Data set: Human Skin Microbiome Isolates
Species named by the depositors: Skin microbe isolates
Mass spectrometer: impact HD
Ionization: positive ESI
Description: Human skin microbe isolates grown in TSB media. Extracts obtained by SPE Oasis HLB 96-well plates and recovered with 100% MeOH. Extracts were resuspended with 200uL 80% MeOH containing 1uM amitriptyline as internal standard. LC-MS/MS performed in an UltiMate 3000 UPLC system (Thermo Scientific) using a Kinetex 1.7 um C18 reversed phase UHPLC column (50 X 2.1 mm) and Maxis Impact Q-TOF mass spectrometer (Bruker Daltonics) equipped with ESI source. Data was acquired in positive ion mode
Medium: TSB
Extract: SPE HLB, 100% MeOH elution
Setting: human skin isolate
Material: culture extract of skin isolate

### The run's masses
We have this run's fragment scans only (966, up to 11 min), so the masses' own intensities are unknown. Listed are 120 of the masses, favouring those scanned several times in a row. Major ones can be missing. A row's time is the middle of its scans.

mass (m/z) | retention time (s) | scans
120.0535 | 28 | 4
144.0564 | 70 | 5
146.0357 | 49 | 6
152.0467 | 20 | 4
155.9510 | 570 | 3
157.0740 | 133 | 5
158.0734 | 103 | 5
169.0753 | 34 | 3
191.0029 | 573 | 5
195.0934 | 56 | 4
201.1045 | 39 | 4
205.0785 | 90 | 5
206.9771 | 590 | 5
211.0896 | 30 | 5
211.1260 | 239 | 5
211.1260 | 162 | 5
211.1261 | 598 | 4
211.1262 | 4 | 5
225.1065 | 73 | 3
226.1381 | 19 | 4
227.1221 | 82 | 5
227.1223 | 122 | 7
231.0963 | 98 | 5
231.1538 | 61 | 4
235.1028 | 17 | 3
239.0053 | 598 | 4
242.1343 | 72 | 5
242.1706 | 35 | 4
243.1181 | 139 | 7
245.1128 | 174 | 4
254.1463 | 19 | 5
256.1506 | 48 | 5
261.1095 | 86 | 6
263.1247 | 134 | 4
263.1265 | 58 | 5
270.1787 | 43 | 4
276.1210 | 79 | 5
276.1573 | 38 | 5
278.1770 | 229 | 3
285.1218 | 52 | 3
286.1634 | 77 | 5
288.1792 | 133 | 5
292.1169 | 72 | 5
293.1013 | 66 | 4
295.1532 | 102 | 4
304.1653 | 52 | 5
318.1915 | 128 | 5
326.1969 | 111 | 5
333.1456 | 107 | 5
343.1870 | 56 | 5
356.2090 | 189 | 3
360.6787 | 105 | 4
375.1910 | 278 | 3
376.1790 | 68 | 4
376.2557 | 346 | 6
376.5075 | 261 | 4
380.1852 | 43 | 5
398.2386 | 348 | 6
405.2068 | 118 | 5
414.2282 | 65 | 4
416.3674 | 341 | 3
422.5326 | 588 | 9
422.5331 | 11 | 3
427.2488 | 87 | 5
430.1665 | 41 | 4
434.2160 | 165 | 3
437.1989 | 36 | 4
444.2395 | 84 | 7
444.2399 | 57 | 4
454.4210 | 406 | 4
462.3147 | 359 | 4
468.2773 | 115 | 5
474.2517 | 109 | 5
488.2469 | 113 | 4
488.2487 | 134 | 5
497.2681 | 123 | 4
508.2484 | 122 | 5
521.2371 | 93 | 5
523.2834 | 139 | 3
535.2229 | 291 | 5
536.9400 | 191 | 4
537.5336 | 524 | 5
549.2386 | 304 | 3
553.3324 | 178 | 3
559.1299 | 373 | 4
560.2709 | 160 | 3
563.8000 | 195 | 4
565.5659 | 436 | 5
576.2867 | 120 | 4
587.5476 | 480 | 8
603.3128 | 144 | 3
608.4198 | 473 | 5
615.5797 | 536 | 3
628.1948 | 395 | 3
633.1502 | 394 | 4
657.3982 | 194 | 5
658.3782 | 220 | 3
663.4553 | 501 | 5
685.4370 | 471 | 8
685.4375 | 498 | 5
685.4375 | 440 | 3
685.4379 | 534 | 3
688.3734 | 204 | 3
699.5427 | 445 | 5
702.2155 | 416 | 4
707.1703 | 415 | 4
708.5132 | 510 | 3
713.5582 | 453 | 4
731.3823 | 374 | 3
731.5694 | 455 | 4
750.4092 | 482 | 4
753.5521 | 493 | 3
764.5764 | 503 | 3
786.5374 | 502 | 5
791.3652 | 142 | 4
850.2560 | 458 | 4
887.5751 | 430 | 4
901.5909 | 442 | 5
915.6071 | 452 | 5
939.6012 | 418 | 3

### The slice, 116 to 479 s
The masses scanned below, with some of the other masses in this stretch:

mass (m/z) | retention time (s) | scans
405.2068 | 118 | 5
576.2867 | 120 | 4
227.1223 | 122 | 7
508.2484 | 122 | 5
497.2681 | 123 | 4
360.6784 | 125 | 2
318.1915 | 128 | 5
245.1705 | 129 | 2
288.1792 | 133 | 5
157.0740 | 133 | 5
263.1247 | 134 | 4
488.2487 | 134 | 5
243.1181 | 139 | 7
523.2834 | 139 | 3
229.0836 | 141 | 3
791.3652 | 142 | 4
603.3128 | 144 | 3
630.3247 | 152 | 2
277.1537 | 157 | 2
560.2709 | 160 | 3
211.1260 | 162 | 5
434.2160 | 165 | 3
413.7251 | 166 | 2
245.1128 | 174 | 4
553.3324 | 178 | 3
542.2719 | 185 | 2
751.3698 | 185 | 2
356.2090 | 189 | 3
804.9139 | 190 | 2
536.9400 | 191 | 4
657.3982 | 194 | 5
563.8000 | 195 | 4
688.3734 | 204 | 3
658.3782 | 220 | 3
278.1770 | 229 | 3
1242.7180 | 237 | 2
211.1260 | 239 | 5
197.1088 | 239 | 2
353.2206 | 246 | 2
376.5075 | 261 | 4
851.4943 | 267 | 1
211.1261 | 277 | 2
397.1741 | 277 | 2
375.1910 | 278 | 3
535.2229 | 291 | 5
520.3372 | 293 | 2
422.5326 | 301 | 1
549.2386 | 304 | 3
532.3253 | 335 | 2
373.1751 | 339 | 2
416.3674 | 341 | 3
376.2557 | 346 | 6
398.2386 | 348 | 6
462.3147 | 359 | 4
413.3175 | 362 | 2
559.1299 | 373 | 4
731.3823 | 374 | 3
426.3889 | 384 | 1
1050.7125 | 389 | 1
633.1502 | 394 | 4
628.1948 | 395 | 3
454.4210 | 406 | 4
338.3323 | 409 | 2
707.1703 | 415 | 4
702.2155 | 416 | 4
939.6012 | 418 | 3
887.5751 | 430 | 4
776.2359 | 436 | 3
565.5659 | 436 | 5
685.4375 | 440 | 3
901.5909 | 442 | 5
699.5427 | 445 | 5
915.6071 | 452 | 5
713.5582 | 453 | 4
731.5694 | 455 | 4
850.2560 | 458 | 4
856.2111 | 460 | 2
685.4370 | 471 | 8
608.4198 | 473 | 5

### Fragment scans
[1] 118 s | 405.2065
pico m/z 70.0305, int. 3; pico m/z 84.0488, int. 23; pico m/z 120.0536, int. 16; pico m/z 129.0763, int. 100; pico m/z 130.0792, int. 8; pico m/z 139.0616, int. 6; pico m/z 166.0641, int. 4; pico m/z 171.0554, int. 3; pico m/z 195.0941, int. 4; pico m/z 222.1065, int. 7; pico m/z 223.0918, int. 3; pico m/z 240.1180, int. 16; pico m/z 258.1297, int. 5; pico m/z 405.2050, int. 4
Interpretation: Likely magnesium adduct ion: MgC14H34N2O8Na+. Estimated probability 0.58.

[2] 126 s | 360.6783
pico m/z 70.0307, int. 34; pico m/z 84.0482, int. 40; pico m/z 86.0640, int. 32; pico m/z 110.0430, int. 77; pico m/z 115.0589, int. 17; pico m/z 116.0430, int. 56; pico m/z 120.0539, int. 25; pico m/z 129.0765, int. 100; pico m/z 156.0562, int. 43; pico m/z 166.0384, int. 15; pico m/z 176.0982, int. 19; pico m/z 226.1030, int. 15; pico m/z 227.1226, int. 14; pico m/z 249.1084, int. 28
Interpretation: No formula scored well. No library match.

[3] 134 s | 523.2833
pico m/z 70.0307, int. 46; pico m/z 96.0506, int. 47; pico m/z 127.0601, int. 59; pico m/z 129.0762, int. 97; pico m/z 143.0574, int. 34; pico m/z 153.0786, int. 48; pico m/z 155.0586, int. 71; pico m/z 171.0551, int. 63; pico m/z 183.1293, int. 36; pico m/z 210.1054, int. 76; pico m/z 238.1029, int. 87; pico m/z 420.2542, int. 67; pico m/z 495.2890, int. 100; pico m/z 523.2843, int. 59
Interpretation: No formula scored well. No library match.

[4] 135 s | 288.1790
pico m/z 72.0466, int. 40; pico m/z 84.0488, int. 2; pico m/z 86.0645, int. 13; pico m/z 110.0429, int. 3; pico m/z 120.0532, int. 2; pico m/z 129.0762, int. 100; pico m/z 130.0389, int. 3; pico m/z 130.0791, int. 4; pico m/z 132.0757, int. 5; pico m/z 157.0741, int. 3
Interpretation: Likely magnesium adduct ion: MgC13H28O5+. Estimated probability 0.64.

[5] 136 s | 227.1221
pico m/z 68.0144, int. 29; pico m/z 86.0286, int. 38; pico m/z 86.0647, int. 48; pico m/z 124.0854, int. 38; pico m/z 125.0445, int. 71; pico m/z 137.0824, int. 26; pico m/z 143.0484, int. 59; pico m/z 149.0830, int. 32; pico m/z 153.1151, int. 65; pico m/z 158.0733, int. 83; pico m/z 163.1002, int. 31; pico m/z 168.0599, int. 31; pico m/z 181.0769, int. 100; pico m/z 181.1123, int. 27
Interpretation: No formula scored well. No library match.

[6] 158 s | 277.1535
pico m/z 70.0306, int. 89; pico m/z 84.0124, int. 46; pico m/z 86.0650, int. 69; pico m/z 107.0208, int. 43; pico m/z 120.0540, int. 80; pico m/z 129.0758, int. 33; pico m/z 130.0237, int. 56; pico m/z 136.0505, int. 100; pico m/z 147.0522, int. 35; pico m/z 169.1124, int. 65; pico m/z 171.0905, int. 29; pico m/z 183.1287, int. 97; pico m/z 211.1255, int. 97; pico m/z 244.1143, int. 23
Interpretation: No formula scored well. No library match.

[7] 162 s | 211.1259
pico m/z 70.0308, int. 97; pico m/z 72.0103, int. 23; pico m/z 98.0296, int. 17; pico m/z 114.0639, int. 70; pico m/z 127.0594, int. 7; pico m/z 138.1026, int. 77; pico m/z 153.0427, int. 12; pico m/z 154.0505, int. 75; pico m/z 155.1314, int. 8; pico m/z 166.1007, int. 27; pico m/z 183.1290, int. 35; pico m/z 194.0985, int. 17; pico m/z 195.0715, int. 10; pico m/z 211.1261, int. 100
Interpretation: Neutral losses: NH3 to 194.0985. No formula scored well. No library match.

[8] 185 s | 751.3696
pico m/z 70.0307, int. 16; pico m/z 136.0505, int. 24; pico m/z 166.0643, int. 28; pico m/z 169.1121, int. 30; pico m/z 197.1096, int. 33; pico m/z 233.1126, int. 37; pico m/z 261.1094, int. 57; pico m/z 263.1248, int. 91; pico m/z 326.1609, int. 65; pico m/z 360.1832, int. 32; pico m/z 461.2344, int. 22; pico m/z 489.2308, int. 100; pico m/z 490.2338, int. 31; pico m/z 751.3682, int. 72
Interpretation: Ion formula probably C38H51N6O10+. The call may need more than this one scan. Estimated probability 0.52.
Assigned peaks:
m/z 136.0505 C6H6N3O+
m/z 166.0643 C12H8N+
m/z 233.1126 C9H17N2O5+
m/z 261.1094 C11H13N6O2+
m/z 263.1248 C11H15N6O2+
m/z 360.1832 C23H24N2O2+•
m/z 461.2344 C18H33N6O8+
m/z 489.2308 C19H33N6O9+
m/z 751.3682 C38H51N6O10+ (precursor)
Ranked candidates for C38H50N6O10 [M+H]+:
CC(C)C(NC(=O)C1CCCN1C(=O)C(N)Cc1ccc(O)cc1)C(=O)NC(CCC(=O)O)C(=O)N1CCCC1C(=O)NC(Cc1ccccc1)C(=O)O, p=35%
other, p=65%

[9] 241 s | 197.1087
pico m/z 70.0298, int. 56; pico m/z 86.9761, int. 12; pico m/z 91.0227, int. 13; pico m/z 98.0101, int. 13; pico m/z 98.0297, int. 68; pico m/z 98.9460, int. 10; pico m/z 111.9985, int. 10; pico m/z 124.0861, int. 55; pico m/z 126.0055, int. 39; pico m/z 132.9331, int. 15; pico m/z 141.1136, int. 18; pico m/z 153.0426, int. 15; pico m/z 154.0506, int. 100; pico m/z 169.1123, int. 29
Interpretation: Neutral losses: CO to 169.1123. No formula scored well. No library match.

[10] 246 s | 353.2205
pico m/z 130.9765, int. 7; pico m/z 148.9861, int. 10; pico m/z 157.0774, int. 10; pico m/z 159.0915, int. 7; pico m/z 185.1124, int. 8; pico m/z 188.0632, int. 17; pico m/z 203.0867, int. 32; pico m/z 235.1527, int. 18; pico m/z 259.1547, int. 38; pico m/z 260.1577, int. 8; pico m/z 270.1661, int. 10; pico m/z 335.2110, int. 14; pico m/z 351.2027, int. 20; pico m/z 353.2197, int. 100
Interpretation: Low-mass fragments fit 159.0915 C10H11N2+. No formula scored well. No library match.

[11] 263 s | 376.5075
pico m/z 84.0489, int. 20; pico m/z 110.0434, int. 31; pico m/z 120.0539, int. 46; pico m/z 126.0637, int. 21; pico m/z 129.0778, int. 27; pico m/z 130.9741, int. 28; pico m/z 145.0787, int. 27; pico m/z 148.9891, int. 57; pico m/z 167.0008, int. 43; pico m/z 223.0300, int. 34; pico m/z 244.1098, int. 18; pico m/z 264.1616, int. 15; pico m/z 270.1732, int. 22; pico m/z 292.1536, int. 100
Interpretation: Reads as inorganic or metal-containing ion. A better scan would help confirm this. Estimated probability 0.78.

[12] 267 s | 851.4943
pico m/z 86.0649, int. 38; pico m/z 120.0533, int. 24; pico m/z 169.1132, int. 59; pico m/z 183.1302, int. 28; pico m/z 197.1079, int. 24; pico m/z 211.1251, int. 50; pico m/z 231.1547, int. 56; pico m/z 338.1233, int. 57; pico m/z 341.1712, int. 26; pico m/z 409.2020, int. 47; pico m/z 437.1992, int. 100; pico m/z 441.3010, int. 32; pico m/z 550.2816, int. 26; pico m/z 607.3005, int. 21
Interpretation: No formula scored well. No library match.

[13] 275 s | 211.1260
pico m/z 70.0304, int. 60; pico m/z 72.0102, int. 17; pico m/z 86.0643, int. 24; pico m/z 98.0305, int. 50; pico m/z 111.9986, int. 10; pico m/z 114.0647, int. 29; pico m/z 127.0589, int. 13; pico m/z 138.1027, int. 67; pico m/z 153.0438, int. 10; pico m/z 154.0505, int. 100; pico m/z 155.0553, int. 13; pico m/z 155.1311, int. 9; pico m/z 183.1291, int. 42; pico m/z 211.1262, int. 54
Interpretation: No formula scored well. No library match.

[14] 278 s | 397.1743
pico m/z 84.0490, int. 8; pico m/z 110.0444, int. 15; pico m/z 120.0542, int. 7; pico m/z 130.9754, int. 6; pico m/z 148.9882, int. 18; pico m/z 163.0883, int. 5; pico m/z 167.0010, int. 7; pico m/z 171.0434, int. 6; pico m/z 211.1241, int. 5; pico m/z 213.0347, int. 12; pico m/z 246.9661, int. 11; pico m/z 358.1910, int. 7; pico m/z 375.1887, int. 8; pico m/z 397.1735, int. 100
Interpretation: Ion formula probably C20H26N2NaO5+. A better scan would help confirm this.

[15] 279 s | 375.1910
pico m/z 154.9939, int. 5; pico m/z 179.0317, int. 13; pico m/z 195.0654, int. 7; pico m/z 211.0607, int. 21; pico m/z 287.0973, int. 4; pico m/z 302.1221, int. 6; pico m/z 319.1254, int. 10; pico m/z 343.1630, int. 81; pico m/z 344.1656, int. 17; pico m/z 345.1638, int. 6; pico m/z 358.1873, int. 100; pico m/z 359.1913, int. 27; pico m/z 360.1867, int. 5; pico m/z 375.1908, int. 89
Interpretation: Ion formula probably C20H27N2O5+. Another ion of the same compound would help confirm this.

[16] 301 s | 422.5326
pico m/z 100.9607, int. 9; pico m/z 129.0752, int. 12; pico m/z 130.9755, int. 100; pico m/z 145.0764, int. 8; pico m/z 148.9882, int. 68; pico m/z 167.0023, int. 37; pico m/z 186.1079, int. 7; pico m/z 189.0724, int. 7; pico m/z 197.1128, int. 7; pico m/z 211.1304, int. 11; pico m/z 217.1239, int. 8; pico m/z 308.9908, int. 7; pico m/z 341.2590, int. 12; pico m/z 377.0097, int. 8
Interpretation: Reads as inorganic or metal-containing ion. Estimated probability 0.80.

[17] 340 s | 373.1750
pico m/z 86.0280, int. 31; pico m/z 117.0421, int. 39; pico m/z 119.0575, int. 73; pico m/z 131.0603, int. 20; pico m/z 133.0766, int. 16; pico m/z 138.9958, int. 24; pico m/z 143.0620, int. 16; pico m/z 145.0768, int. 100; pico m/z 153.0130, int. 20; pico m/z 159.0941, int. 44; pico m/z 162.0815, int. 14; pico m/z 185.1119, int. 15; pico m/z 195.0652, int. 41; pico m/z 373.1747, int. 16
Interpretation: Ion formula probably C20H25N2O5+. Another ion of the same compound would help confirm this. Estimated probability 0.61.
Assigned peaks:
m/z 131.0603 C8H7N2+
m/z 133.0766 C8H9N2+
m/z 145.0768 C9H9N2+
m/z 195.0652 C10H11O4+
m/z 373.1747 C20H25N2O5+ (precursor)

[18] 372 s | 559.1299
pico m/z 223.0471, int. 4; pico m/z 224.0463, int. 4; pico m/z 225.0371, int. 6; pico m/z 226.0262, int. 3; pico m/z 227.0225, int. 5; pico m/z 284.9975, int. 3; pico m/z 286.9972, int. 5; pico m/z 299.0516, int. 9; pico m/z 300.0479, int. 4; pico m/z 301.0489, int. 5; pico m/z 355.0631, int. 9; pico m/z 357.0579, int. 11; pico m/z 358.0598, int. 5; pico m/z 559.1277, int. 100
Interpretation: Ion formula probably C26H25ClN6NaO3S+. A better scan would help confirm this. Estimated probability 0.69.
Assigned peaks:
m/z 225.0371 C14H9OS+
m/z 300.0479 C19H10NOS+
m/z 559.1277 C26H25ClN6NaO3S+ (precursor)
Ranked candidates for C26H25ClN6O3S [M+Na]+:
N#CCCN(C1CCCC1)S(=O)(=O)c1ccc(Nc2ncc3c(n2)-c2ccc(Cl)cc2NC(=O)C3)cc1, p=8%
[C-]#[N+]CCN(C1CCCC1)S(=O)(=O)c1ccc(Nc2ncc3c(n2)-c2ccc(Cl)cc2NC(=O)C3)cc1, p=3%
other, p=89%

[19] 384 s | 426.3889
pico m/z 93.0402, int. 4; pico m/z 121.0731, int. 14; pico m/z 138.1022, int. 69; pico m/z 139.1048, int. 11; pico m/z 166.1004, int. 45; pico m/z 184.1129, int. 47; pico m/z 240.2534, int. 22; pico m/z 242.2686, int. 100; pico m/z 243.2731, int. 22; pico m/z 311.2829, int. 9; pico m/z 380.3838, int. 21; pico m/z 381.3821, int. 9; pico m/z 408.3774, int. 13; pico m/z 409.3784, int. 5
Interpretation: Neutral losses: H2O to 408.3774, CH2O2 to 380.3838. Low-mass fragments fit 138.1022 C7H12N3+. No formula scored well. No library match.

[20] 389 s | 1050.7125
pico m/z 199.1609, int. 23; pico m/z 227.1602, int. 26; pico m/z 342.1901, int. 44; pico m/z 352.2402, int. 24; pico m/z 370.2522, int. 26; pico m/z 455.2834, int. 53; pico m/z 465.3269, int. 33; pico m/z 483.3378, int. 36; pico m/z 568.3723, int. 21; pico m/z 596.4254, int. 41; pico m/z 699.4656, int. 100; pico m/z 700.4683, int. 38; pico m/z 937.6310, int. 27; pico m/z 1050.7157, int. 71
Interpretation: No formula scored well. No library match. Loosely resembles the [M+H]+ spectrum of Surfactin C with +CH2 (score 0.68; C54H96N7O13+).

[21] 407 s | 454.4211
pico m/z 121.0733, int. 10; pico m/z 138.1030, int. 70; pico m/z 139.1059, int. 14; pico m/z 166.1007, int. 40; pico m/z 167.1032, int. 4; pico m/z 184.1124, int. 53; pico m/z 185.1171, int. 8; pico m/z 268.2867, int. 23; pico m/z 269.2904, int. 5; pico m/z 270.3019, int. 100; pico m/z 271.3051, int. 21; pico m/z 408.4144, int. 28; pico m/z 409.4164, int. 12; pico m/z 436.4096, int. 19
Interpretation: Neutral losses: H2O to 436.4096, CH2O2 to 408.4144. Low-mass fragments fit 138.1030 C7H12N3+. No formula scored well. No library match.

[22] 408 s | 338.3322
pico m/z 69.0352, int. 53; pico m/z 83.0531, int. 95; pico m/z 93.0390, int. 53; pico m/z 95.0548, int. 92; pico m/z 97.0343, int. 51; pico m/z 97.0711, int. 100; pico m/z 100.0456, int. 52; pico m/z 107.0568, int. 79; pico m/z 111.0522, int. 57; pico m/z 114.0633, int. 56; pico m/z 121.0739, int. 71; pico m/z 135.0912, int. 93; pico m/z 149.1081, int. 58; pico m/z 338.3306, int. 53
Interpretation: Low-mass fragments fit 135.0912 C8H11N2+. No formula scored well. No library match.

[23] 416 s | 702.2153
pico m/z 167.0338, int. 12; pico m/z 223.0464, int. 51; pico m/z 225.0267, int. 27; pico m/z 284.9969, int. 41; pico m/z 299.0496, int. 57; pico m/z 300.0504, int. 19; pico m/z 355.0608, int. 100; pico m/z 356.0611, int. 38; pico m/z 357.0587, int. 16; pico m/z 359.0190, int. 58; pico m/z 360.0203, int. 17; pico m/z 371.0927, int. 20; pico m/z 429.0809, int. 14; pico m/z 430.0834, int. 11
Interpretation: Ranked ion formulas (unconfirmed): C32H36N3O15+, score 0.16. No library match.

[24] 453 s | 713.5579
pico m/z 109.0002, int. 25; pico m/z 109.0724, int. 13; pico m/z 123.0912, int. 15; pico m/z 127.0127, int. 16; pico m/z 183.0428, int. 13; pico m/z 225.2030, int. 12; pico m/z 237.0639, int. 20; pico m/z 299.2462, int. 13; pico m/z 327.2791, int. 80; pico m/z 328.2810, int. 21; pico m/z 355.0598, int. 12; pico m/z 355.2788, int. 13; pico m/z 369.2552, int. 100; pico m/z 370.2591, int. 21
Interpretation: Low-mass fragments fit 123.0912 C7H11N2+. No formula scored well. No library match.

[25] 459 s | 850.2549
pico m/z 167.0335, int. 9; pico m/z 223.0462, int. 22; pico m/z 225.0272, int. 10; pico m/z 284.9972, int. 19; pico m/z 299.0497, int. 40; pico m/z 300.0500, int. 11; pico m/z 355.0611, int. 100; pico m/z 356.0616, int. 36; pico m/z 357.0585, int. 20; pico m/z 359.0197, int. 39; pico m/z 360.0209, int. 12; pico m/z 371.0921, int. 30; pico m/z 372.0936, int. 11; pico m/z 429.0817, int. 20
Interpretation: Ion formula probably C42H44NO18+. Another ion of the same compound would help confirm this. Estimated probability 0.77.
Assigned peaks:
m/z 167.0335 C8H7O4+
m/z 284.9972 C6H7NO12+•
m/z 300.0500 C15H10NO6+
m/z 371.0921 C23H15O5+
m/z 429.0817 C21H17O10+

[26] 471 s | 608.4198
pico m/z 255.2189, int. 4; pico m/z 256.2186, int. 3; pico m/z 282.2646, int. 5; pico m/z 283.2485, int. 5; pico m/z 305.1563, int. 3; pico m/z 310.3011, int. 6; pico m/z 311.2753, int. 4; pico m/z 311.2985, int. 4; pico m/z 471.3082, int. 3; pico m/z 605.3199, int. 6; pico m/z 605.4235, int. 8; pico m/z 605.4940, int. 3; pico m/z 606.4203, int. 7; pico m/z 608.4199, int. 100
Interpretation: Ion formula probably C31H64NO6P2+. A better scan would help confirm this.

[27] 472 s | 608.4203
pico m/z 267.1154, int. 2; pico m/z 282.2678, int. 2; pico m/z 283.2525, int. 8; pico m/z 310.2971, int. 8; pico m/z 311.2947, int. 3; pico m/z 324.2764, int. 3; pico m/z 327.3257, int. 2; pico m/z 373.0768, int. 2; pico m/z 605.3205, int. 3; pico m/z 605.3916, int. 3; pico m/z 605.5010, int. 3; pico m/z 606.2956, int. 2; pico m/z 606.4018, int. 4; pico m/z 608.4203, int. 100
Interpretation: Ion formula probably C31H64NO6P2+. A better scan would help confirm this.

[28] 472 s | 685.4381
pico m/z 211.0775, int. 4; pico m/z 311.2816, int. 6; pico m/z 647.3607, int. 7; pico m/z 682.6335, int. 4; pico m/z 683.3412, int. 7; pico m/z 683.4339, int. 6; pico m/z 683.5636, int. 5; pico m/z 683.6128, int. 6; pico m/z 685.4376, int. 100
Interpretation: Ion formula C42H63NaO4P+; adduct and structure open. Another ion of the same compound would help confirm this.

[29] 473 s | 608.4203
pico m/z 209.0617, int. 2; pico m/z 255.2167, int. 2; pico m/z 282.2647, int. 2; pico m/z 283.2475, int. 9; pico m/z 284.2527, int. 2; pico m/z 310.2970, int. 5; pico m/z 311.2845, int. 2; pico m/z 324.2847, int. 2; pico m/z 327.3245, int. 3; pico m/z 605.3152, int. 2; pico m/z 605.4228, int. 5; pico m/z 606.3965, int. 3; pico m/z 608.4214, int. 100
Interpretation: Ion formula probably C31H64NO6P2+. A better scan would help confirm this.

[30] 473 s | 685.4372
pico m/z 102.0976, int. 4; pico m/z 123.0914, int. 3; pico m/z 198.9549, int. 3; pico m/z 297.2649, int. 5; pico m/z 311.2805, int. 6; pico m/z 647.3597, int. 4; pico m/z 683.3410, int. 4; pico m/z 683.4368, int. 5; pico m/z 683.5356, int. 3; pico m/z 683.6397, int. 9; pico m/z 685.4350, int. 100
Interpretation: Ion formula C42H63NaO4P+; adduct and structure open. Another ion of the same compound would help confirm this.

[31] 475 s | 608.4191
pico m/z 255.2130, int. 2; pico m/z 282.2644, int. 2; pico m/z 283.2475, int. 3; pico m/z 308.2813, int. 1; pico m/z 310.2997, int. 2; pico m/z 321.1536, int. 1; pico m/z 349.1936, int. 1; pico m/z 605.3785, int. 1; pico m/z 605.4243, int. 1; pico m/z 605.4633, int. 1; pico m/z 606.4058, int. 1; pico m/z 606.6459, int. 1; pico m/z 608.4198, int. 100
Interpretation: Ion formula probably C31H64NO6P2+. A better scan would help confirm this.

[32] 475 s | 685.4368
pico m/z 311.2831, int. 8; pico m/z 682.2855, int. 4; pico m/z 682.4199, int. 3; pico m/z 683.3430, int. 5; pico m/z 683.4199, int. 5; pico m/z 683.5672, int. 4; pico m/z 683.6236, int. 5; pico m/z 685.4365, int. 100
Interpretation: Ion formula C42H63NaO4P+; adduct and structure open. Another ion of the same compound would help confirm this.

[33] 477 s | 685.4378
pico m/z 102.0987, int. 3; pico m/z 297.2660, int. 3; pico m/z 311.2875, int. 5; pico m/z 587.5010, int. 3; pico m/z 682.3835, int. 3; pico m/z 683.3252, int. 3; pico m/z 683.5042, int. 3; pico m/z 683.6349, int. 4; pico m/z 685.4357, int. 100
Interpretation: Ion formula C42H63NaO4P+; adduct and structure open. Another ion of the same compound would help confirm this.

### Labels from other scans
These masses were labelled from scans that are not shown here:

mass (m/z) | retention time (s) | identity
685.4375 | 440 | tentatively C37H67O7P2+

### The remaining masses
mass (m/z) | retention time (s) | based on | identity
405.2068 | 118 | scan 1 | probably a magnesium adduct ion
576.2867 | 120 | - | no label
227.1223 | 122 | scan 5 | no label
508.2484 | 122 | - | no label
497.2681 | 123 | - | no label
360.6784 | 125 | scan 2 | no label
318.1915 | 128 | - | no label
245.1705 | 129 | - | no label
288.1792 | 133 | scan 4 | probably a magnesium adduct ion
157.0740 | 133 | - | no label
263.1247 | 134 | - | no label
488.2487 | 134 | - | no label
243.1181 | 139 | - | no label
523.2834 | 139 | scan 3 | no label
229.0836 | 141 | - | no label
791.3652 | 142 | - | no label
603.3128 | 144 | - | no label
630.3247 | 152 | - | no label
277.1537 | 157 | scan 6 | no label
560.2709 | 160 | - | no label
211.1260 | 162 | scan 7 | no label
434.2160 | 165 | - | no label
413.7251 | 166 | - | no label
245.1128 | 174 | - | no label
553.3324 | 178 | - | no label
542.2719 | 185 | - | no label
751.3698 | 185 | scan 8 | tentatively C38H51N6O10+
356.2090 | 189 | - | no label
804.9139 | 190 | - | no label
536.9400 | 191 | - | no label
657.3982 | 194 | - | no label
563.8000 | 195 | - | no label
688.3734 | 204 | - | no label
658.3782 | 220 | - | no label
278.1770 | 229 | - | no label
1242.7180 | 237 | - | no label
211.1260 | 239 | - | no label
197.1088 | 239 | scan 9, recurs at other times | no label (perhaps background, or a peak's tail)
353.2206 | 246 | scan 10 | no label
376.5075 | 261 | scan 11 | probably an inorganic or metal-containing ion
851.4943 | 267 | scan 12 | no label
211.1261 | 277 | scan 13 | no label
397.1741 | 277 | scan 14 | tentatively C20H26N2NaO5+
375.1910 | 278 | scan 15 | tentatively C20H27N2O5+
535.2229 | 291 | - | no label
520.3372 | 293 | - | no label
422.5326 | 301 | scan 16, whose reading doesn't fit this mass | no label
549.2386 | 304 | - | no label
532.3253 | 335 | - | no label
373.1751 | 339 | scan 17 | tentatively C20H25N2O5+
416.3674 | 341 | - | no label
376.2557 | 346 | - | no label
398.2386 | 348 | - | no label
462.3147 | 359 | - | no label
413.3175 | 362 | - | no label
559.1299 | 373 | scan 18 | tentatively C26H25ClN6NaO3S+
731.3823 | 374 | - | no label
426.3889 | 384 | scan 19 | no label
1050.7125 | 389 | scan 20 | no label
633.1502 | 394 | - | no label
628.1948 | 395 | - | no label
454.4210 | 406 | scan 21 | no label
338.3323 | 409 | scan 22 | no label
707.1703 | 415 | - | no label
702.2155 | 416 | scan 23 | no label
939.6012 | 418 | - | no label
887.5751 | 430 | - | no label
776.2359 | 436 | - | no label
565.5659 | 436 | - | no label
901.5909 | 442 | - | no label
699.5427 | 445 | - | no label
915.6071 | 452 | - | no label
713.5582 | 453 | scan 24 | no label
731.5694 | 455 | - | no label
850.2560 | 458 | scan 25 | tentatively C42H44NO18+
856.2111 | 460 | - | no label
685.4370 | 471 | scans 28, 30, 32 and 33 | probably C42H63NaO4P+
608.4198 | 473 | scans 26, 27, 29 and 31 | tentatively C31H64NO6P2+